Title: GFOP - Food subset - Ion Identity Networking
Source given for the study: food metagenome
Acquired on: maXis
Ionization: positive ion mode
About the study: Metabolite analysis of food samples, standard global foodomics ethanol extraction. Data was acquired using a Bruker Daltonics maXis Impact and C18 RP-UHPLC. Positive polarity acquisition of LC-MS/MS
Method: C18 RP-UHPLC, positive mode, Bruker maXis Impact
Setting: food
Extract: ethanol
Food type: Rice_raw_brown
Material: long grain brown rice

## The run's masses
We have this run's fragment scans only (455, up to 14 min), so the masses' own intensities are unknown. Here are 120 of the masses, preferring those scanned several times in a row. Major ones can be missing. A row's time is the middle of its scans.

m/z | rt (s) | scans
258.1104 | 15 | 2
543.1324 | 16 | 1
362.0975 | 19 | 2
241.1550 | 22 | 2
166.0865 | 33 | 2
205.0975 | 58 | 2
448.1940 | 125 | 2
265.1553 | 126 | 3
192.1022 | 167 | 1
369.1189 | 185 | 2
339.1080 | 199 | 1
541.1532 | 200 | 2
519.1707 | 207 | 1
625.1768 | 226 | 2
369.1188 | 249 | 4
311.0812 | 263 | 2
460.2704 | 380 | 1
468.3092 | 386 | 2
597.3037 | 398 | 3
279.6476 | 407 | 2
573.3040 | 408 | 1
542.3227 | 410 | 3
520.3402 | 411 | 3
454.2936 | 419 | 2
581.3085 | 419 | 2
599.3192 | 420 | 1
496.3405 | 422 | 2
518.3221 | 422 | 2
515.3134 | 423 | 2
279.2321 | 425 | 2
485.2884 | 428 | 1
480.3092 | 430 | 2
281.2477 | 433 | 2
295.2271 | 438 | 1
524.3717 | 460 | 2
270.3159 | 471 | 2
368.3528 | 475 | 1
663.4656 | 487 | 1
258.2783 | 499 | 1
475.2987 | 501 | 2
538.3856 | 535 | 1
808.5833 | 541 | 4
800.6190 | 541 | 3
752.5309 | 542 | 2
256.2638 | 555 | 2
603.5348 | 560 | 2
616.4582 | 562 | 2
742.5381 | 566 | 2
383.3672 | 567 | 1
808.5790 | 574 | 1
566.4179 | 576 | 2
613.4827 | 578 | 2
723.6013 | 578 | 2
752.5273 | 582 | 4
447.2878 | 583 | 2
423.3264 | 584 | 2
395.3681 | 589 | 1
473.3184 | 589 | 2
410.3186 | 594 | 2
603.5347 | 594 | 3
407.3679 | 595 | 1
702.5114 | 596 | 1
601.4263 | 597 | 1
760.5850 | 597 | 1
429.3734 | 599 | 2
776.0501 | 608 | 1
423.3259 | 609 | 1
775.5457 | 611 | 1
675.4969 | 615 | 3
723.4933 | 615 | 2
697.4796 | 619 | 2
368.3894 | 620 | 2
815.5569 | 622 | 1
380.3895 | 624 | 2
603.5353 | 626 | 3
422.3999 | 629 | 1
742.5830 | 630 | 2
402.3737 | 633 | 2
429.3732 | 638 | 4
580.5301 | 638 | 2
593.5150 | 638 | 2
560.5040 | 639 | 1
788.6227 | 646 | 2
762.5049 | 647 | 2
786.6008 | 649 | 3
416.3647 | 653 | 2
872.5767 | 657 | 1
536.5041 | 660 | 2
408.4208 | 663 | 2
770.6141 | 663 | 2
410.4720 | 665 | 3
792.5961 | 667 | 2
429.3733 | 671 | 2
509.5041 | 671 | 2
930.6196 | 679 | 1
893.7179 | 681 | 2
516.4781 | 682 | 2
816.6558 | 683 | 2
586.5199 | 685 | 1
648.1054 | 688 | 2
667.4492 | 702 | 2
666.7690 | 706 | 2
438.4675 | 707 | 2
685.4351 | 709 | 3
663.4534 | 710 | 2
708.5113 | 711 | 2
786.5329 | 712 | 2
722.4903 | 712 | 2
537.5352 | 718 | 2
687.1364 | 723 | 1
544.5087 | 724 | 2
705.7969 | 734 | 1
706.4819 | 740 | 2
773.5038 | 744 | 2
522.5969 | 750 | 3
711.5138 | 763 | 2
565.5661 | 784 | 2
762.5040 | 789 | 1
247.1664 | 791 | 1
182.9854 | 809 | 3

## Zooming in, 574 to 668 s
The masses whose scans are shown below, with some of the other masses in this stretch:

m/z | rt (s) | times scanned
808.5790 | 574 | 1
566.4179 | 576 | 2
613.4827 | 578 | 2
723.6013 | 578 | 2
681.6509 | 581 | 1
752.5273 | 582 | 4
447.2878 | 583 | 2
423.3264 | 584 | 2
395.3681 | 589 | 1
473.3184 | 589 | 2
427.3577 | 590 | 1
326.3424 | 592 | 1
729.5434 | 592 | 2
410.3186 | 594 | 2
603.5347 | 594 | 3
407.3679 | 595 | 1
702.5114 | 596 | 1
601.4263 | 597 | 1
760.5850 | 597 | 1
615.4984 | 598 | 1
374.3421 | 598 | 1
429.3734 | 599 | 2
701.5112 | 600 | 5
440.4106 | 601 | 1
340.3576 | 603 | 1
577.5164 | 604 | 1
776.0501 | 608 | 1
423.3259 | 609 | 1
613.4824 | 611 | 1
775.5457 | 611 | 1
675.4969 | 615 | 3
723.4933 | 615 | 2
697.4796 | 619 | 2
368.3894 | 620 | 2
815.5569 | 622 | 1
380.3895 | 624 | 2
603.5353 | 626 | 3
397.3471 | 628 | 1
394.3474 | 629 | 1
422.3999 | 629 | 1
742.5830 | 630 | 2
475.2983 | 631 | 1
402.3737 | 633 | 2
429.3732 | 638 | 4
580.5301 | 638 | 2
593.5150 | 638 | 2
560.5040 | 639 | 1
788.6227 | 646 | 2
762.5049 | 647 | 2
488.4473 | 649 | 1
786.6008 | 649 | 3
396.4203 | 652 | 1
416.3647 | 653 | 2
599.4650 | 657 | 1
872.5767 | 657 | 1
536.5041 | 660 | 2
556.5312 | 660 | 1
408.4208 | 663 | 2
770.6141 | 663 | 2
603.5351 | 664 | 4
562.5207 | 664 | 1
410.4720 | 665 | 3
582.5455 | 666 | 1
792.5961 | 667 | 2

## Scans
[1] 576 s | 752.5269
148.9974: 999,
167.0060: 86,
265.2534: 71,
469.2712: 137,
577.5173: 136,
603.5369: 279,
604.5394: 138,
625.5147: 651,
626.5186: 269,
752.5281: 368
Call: Best ion formula, uncertain: C41H77NaO8P+. The selected precursor is its M+1 isotope peak.

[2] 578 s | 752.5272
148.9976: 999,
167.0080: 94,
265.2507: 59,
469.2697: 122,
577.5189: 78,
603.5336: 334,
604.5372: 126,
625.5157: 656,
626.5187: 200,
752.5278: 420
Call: Best ion formula, uncertain: C41H77NaO8P+. The selected precursor is its M+1 isotope peak.

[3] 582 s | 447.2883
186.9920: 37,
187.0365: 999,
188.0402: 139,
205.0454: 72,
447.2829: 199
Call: Likely formula C28H40O3 ([M+Na]+, ion C28H40NaO3+).
Fragment ions:
- 187.0365 C9H8NaO3+
- 447.2829 C28H40NaO3+ precursor

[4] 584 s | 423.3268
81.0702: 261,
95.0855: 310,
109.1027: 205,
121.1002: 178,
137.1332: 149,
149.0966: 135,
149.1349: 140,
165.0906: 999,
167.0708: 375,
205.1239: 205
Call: Ion formula C29H43O2+; adduct and structure open. Likely class: Prenol lipids.
Fragment ions:
- 81.0702 C6H9+
- 95.0855 C7H11+
- 137.1332 C10H17+
- 149.0966 C10H13O+
- 165.0906 C10H13O2+

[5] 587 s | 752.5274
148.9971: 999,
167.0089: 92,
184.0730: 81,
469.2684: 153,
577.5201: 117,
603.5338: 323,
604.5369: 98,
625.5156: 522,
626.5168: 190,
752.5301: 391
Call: Likely formula C41H77O8P ([M+Na]+, ion C41H77NaO8P+). The selected precursor is its M+1 isotope peak.

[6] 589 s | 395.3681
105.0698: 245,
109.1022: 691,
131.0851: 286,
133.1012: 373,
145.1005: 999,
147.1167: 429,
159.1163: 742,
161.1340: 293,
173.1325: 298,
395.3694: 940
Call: Best ion formula, uncertain: C29H47+. Likely class: Steroids and steroid derivatives.
Fragment ions:
- 105.0698 C8H9+
- 109.1022 C8H13+
- 131.0851 C10H11+
- 133.1012 C10H13+
- 145.1005 C11H13+
- 147.1167 C11H15+
- 159.1163 C12H15+
- 173.1325 C13H17+
- 395.3694 C29H47+ precursor
Ranked candidates:
- Ikshusterol, CCC(CCC(C)C1CCC2C3C(O)C=C4CC(O)CCC4(C)C3CCC12C)C(C)C as [M+H-2H2O]+: 0.19
- Stigmast-4-ene-3,6-diol, CCC(CCC(C)C1CCC2C3CC(O)C4=CC(O)CCC4(C)C3CCC12C)C(C)C as [M+H-2H2O]+: 0.04
- CCC(CCC(C)C1CCC2C3C=CC4=CC=CCC4(C)C3CCC12C)C(C)C as [M+H]+: 0.04
- other: 0.73

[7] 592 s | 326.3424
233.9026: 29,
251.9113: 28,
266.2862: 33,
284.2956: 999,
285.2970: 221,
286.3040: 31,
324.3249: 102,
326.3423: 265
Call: Likely formula C21H43NO ([M+H]+, ion C21H44NO+). Likely class: Fatty Acyls.
Fragment ions:
- 284.2956 C18H38NO+ (loss of C3H6)
- 326.3423 C21H44NO+ precursor
Ranked candidates for C21H43NO [M+H]+:
- N-propan-2-yloctadecanamide, CCCCCCCCCCCCCCCCCC(=O)NC(C)C: 0.33
- 16-methyl-N-propan-2-ylheptadecanamide, CC(C)CCCCCCCCCCCCCCC(=O)NC(C)C: 0.03
- other: 0.64

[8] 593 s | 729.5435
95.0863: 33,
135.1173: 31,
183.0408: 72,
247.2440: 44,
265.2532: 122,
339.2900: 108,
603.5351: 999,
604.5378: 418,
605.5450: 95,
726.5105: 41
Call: Likely formula C41H77O8P ([M+H]+, ion C41H78O8P+). Likely class: Glycerophospholipids.
Fragment ions:
- 265.2532 C18H33O+
- 339.2900 C21H39O3+
- 603.5351 C39H71O4+ (loss of C2H7O4P)

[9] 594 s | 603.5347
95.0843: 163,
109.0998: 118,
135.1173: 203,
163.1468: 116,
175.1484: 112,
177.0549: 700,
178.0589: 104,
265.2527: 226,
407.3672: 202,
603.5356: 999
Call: Low-mass fragments fit 135.1173 C10H15+.

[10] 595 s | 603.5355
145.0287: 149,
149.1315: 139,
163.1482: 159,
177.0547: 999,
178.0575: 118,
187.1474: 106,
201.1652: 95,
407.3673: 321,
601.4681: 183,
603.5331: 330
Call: Low-mass fragments fit 163.1482 C12H19+.

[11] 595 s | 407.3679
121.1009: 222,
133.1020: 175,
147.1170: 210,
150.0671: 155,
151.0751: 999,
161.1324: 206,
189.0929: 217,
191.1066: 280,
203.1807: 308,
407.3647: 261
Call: Low-mass fragments fit 161.1324 C12H17+, 147.1170 C11H15+, 121.1009 C9H13+.

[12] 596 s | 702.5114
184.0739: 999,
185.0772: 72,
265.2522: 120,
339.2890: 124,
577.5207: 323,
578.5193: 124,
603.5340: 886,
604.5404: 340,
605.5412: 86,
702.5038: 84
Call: Level 3: PC 30:2 | C38H72NO8P | [M+H]+. Only the total of carbons and double bonds is known.
Fragment ions:
- 184.0739 C5H15NO4P+
- 265.2522 C18H33O+
- 339.2890 C21H39O3+
- 577.5207 C37H69O4+ (loss of CH4NO4P)
- 702.5038 C38H73NO8P+ precursor

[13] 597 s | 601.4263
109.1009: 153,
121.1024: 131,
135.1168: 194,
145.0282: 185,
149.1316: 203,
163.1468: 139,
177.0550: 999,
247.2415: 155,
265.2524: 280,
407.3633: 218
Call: Ion formula C40H57O4+; adduct and structure open.
Fragment ions:
- 109.1009 C8H13+
- 135.1168 C10H15+
- 145.0282 C9H5O2+
- 177.0550 C10H9O3+
- 247.2415 C18H31+
- 265.2524 C18H33O+

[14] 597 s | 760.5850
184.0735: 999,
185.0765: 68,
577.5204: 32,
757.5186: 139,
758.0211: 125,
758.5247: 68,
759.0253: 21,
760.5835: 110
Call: phosphatidylcholine; PC 34:1; C42H82NO8P; [M+H]+. Sum composition; the individual chains are not resolved.
Fragment ions:
- 184.0735 C5H15NO4P+
- 760.5835 C42H83NO8P+ precursor

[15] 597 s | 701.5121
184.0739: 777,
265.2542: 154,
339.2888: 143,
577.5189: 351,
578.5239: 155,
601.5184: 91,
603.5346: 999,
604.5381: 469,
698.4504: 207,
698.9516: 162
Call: Mass differences fit H3PO4 to 603.5346.

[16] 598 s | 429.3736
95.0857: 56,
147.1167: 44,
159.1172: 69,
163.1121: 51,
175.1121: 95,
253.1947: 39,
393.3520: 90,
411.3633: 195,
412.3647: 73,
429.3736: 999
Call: Tentatively CCC(CCC(C)C1CCC2C3C(=O)C=C4CC(O)CCC4(C)C3CCC12C)C(C)C or a related isomer (C29H48O2, [M+H]+). Likely class: Steroids and steroid derivatives.
Fragment ions:
- 95.0857 C7H11+
- 147.1167 C11H15+
- 159.1172 C12H15+
- 163.1121 C11H15O+
- 175.1121 C12H15O+
- 393.3520 C29H45+ (loss of 2 H2O)
- 411.3633 C29H47O+ (loss of H2O)
- 429.3736 C29H49O2+ precursor
Ranked candidates for C29H48O2 [M+H]+:
- CCC(CCC(C)C1CCC2C3C(=O)C=C4CC(O)CCC4(C)C3CCC12C)C(C)C: 0.35
- CCC(CCC(C)C1CCC2C3C(C=O)=C4CC(O)CCC4(C)C3CCC12C)C(C)C: 0.07
- Stigmastane-3,6-dione, CCC(CCC(C)C1CCC2C3CC(=O)C4CC(=O)CCC4(C)C3CCC12C)C(C)C: 0.05
- other: 0.53

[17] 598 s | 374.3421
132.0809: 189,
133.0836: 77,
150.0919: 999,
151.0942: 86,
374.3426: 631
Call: Best ion formula, uncertain: C25H44NO+.
Fragment ions:
- 132.0809 C9H10N+
- 150.0919 C9H12NO+
- 374.3426 C25H44NO+ precursor

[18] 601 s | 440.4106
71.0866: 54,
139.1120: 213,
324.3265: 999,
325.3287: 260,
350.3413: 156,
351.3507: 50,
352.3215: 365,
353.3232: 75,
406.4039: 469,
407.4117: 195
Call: Likely formula C27H53NO3 ([M+H]+, ion C27H54NO3+).
Fragment ions:
- 139.1120 C9H15O+
- 324.3265 C21H42NO+ (loss of C6H12O2)
- 350.3413 C23H44NO+ (loss of C4H10O2)
- 352.3215 C22H42NO2+ (loss of C5H12O)

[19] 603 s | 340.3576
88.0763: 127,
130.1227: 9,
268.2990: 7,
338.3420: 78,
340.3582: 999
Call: Ion formula C22H46NO+; adduct and structure open.
Fragment ions:
- 88.0763 C4H10NO+
- 130.1227 C7H16NO+
- 268.2990 C18H38N+ (loss of C4H8O)
- 340.3582 C22H46NO+ precursor
Ranked candidates for C22H45NO [M+H]+:
- Docosanamide, CCCCCCCCCCCCCCCCCCCCCC(N)=O: 0.23
- other: 0.77

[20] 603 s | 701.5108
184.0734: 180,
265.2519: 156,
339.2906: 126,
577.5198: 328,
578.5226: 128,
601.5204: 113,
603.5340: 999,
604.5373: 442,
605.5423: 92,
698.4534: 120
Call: Likely formula C39H73O8P ([M+H]+, ion C39H74O8P+). Likely class: Glycerophospholipids.
Fragment ions:
- 265.2519 C18H33O+
- 339.2906 C21H39O3+
- 577.5198 C37H69O4+ (loss of C2H5O4P)
- 601.5204 C39H69O4+
- 603.5340 C39H71O4+ (loss of H3PO4)

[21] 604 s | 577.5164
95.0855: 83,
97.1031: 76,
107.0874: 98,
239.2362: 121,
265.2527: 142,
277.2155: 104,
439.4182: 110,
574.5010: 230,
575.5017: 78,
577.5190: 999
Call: Low-mass fragments fit 95.0855 C7H11+.

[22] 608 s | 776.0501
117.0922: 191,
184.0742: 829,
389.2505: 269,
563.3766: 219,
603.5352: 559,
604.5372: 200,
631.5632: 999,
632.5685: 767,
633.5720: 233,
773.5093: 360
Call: No confident match or formula.

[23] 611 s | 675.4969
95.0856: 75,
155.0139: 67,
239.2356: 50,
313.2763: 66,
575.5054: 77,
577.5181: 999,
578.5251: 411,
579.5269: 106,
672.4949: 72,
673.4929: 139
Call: Mass differences fit H3PO4 to 577.5181. Low-mass fragments fit 95.0856 C7H11+. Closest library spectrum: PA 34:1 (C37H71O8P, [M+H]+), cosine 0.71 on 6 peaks; too weak to name it.

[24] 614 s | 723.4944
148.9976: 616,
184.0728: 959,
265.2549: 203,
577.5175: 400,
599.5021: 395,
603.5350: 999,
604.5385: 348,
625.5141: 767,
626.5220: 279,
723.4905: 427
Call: No annotation.

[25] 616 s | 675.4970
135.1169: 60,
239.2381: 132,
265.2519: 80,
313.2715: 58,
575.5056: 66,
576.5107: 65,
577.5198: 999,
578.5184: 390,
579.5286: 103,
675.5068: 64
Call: Mass differences fit H3PO4 to 577.5198. Low-mass fragments fit 135.1169 C10H15+.

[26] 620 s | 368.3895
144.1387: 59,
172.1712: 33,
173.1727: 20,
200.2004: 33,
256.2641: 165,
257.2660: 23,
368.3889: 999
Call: Tentatively N-octylhexadecanamide, CCCCCCCCCCCCCCCC(=O)NCCCCCCCC or a related isomer (C24H49NO, [M+H]+). Likely class: Fatty Acyls.
Fragment ions:
- 144.1387 C8H18NO+
- 200.2004 C12H26NO+ (loss of C12H24)
- 256.2641 C16H34NO+ (loss of C8H16)
- 368.3889 C24H50NO+ precursor

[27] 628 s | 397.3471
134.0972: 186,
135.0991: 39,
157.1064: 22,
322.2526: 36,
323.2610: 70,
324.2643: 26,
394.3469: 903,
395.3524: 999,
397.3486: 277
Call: Best ion formula, uncertain: C28H45O+. Another ion of the same compound would help confirm this. Some main peaks are unassigned, so the spectrum may be mixed.

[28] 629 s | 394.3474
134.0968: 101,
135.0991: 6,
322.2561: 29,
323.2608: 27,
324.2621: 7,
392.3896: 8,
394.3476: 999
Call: [M+H]+ of C28H43N, probably DODPA, CC(C)(C)CC(C)(C)c1ccc(Nc2ccc(C(C)(C)CC(C)(C)C)cc2)cc1. Likely class: Benzene and substituted derivatives.
Fragment ions:
- 134.0968 C9H12N+
- 323.2608 C23H33N+•
- 394.3476 C28H44N+ precursor
Ranked candidates for C28H43N [M+H]+:
- DODPA, CC(C)(C)CC(C)(C)c1ccc(Nc2ccc(C(C)(C)CC(C)(C)C)cc2)cc1: 0.71
- CCCCCC(C)(C)c1ccc(Nc2ccc(C(C)(C)CCCCC)cc2)cc1: 0.12
- CCC(C)(C)C(C)(C)c1ccc(Nc2ccc(C(C)(C)C(C)(C)CC)cc2)cc1: 0.04
- other: 0.13

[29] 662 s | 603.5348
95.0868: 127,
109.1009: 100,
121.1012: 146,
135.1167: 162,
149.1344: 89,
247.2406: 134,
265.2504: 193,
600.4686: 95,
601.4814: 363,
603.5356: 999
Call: Best ion formula, uncertain: C39H71O4+.

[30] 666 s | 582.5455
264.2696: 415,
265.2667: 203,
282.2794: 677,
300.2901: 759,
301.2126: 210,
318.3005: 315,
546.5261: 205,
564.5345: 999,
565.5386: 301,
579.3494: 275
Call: Mass differences fit H2O to 564.5345. Formula candidates: C36H72NO4+, score 0.96. If right, neutral C36H71NO4, [M+H]+. Under C36H72NO4+: assigned product ions: 564.5345 C36H70NO3+, 546.5261 C36H68NO2+, 318.3005 C18H40NO3+, 300.2901 C18H38NO2+, 282.2794 C18H36NO+, 264.2696 C18H34N+. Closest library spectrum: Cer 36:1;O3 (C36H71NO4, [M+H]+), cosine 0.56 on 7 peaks; too weak to name it.

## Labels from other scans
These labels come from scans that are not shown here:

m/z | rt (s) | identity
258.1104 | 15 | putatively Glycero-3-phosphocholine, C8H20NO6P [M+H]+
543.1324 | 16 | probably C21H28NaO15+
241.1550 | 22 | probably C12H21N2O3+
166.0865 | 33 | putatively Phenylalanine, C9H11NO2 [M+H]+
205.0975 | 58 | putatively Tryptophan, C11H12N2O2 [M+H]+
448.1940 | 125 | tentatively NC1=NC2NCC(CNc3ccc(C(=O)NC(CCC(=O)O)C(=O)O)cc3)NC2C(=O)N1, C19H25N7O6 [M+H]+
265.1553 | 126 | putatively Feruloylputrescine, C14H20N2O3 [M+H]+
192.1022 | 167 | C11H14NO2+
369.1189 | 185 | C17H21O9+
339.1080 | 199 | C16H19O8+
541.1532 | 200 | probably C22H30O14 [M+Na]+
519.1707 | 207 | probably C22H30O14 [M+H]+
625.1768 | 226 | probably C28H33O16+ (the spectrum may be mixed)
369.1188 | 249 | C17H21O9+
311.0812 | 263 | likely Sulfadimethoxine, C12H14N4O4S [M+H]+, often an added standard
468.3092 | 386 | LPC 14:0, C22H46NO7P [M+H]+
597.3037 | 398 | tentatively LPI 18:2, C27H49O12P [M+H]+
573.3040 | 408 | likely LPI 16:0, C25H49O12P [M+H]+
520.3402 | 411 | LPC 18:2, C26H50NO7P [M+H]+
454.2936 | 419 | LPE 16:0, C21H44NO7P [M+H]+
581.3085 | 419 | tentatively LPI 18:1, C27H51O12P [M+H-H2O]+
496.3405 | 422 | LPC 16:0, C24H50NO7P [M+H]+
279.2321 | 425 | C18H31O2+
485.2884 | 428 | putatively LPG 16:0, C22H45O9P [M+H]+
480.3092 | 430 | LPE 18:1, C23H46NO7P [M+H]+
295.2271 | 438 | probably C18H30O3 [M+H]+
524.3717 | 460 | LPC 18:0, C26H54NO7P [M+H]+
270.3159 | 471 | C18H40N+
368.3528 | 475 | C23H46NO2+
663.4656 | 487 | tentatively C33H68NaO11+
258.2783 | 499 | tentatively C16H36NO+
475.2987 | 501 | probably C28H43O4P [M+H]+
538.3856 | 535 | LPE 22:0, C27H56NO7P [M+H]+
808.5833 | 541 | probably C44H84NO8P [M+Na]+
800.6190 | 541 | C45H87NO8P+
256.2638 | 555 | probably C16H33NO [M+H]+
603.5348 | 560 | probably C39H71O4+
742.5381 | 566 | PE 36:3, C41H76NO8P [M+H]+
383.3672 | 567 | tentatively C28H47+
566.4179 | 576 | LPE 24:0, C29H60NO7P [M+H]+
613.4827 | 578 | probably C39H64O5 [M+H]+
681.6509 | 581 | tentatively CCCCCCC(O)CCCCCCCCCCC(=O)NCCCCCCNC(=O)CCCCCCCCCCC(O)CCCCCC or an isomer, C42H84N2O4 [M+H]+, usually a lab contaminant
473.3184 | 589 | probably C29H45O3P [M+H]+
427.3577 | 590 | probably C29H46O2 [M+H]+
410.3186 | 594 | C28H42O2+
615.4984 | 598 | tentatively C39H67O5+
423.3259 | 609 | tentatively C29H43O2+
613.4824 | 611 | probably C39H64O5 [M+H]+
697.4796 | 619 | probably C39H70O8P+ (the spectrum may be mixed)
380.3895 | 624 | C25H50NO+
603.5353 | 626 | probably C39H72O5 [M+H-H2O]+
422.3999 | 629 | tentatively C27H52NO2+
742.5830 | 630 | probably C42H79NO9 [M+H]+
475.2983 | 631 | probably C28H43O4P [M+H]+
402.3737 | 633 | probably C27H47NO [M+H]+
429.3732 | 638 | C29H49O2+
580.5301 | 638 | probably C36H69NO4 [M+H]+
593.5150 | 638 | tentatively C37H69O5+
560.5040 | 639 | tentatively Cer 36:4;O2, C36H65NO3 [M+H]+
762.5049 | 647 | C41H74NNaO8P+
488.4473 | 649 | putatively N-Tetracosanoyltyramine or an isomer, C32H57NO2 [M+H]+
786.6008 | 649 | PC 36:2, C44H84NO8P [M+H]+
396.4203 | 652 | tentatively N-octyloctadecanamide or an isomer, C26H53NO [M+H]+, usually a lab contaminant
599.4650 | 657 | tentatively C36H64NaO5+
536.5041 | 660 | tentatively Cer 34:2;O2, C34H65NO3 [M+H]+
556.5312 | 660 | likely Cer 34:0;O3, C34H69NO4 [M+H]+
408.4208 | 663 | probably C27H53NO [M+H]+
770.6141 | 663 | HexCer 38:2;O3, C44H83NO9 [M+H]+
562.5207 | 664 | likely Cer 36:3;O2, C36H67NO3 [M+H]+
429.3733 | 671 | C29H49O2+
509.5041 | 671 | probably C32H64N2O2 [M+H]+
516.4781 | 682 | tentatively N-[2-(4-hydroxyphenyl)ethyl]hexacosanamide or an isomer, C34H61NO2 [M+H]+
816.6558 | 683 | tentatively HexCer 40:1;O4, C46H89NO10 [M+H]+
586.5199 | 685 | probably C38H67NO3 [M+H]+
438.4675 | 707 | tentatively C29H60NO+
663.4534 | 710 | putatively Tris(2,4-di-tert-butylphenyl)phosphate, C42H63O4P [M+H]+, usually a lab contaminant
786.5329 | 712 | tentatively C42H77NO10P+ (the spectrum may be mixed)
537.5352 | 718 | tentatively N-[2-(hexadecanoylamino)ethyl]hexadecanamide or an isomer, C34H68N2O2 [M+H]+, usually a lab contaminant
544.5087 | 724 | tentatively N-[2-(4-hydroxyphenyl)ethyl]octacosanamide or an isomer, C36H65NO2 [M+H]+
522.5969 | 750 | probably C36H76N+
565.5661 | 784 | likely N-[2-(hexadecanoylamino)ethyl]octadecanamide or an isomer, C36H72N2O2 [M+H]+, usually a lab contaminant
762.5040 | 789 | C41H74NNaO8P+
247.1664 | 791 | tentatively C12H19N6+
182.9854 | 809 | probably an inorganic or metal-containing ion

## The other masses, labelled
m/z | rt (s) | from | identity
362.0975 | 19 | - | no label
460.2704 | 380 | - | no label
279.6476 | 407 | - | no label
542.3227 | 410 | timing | probably [M+Na]+ of the molecule that gives 520.3402 (LPC 18:2)
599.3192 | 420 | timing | probably [M+H]+ of the molecule that gives 581.3085 (tentatively LPI 18:1)
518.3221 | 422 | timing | probably [M+Na]+ of the molecule that gives 496.3405 (LPC 16:0)
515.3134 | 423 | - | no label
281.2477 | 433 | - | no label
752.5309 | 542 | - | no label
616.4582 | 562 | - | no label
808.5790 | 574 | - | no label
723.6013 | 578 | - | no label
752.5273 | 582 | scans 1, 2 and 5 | perhaps an isotope peak of C41H77NaO8P+
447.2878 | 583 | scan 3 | probably C28H40O3 [M+Na]+
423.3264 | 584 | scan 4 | C29H43O2+
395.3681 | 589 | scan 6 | tentatively C29H47+
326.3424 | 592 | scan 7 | probably C21H43NO [M+H]+
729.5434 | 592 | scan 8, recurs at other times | probably C41H77O8P [M+H]+ (perhaps background, or a peak's tail)
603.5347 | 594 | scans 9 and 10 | no label
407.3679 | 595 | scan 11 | no label
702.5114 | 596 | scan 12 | PC 30:2, C38H72NO8P [M+H]+
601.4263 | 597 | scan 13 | C40H57O4+
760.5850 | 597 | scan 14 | PC 34:1, C42H82NO8P [M+H]+
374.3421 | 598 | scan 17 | tentatively C25H44NO+
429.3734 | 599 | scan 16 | tentatively CCC(CCC(C)C1CCC2C3C(=O)C=C4CC(O)CCC4(C)C3CCC12C)C(C)C or an isomer, C29H48O2 [M+H]+
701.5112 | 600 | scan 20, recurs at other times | probably C39H73O8P [M+H]+ (perhaps background, or a peak's tail)
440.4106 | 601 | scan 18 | probably C27H53NO3 [M+H]+
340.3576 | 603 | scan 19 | C22H46NO+
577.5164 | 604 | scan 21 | no label
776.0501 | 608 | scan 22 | no label
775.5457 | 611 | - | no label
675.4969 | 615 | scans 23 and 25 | no label
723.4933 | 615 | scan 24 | no label
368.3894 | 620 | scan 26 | tentatively N-octylhexadecanamide or an isomer, C24H49NO [M+H]+, usually a lab contaminant
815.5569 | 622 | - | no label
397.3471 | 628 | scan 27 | tentatively C28H45O+ (the spectrum may be mixed)
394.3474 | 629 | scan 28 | likely DODPA, C28H43N [M+H]+, usually a lab contaminant
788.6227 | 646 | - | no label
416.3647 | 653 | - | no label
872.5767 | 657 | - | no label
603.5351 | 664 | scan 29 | tentatively C39H71O4+
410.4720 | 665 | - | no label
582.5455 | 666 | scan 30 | no label
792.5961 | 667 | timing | probably [M+Na]+ of the molecule that gives 770.6141 (HexCer 38:2;O3)
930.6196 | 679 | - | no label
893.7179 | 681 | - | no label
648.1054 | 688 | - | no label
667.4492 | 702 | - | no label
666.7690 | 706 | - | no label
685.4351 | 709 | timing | probably [M+Na]+ of the molecule that gives 663.4534 (putatively Tris(2,4-di-tert-butylphenyl)phosphate), usually a lab contaminant
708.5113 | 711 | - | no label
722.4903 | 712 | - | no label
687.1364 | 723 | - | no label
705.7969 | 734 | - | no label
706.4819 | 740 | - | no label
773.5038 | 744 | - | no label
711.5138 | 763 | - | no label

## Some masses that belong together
- At 411 s, 2 masses probably come from one molecule, LPC 18:2 (C26H50NO7P): 520.3402 [M+H]+ and 542.3227 [M+Na]+.
- At 419 s, 2 masses probably come from one molecule, tentatively LPI 18:1 (C27H51O12P): 581.3085 [M+H-H2O]+ and 599.3192 [M+H]+.
- At 422 s, 2 masses probably come from one molecule, LPC 16:0 (C24H50NO7P): 496.3405 [M+H]+ and 518.3221 [M+Na]+.
- At 663 s, 2 masses probably come from one molecule, HexCer 38:2;O3 (C44H83NO9): 770.6141 [M+H]+ and 792.5961 [M+Na]+.
- At 710 s, 2 masses probably come from one molecule, putatively Tris(2,4-di-tert-butylphenyl)phosphate (C42H63O4P), usually a lab contaminant: 663.4534 [M+H]+ and 685.4351 [M+Na]+.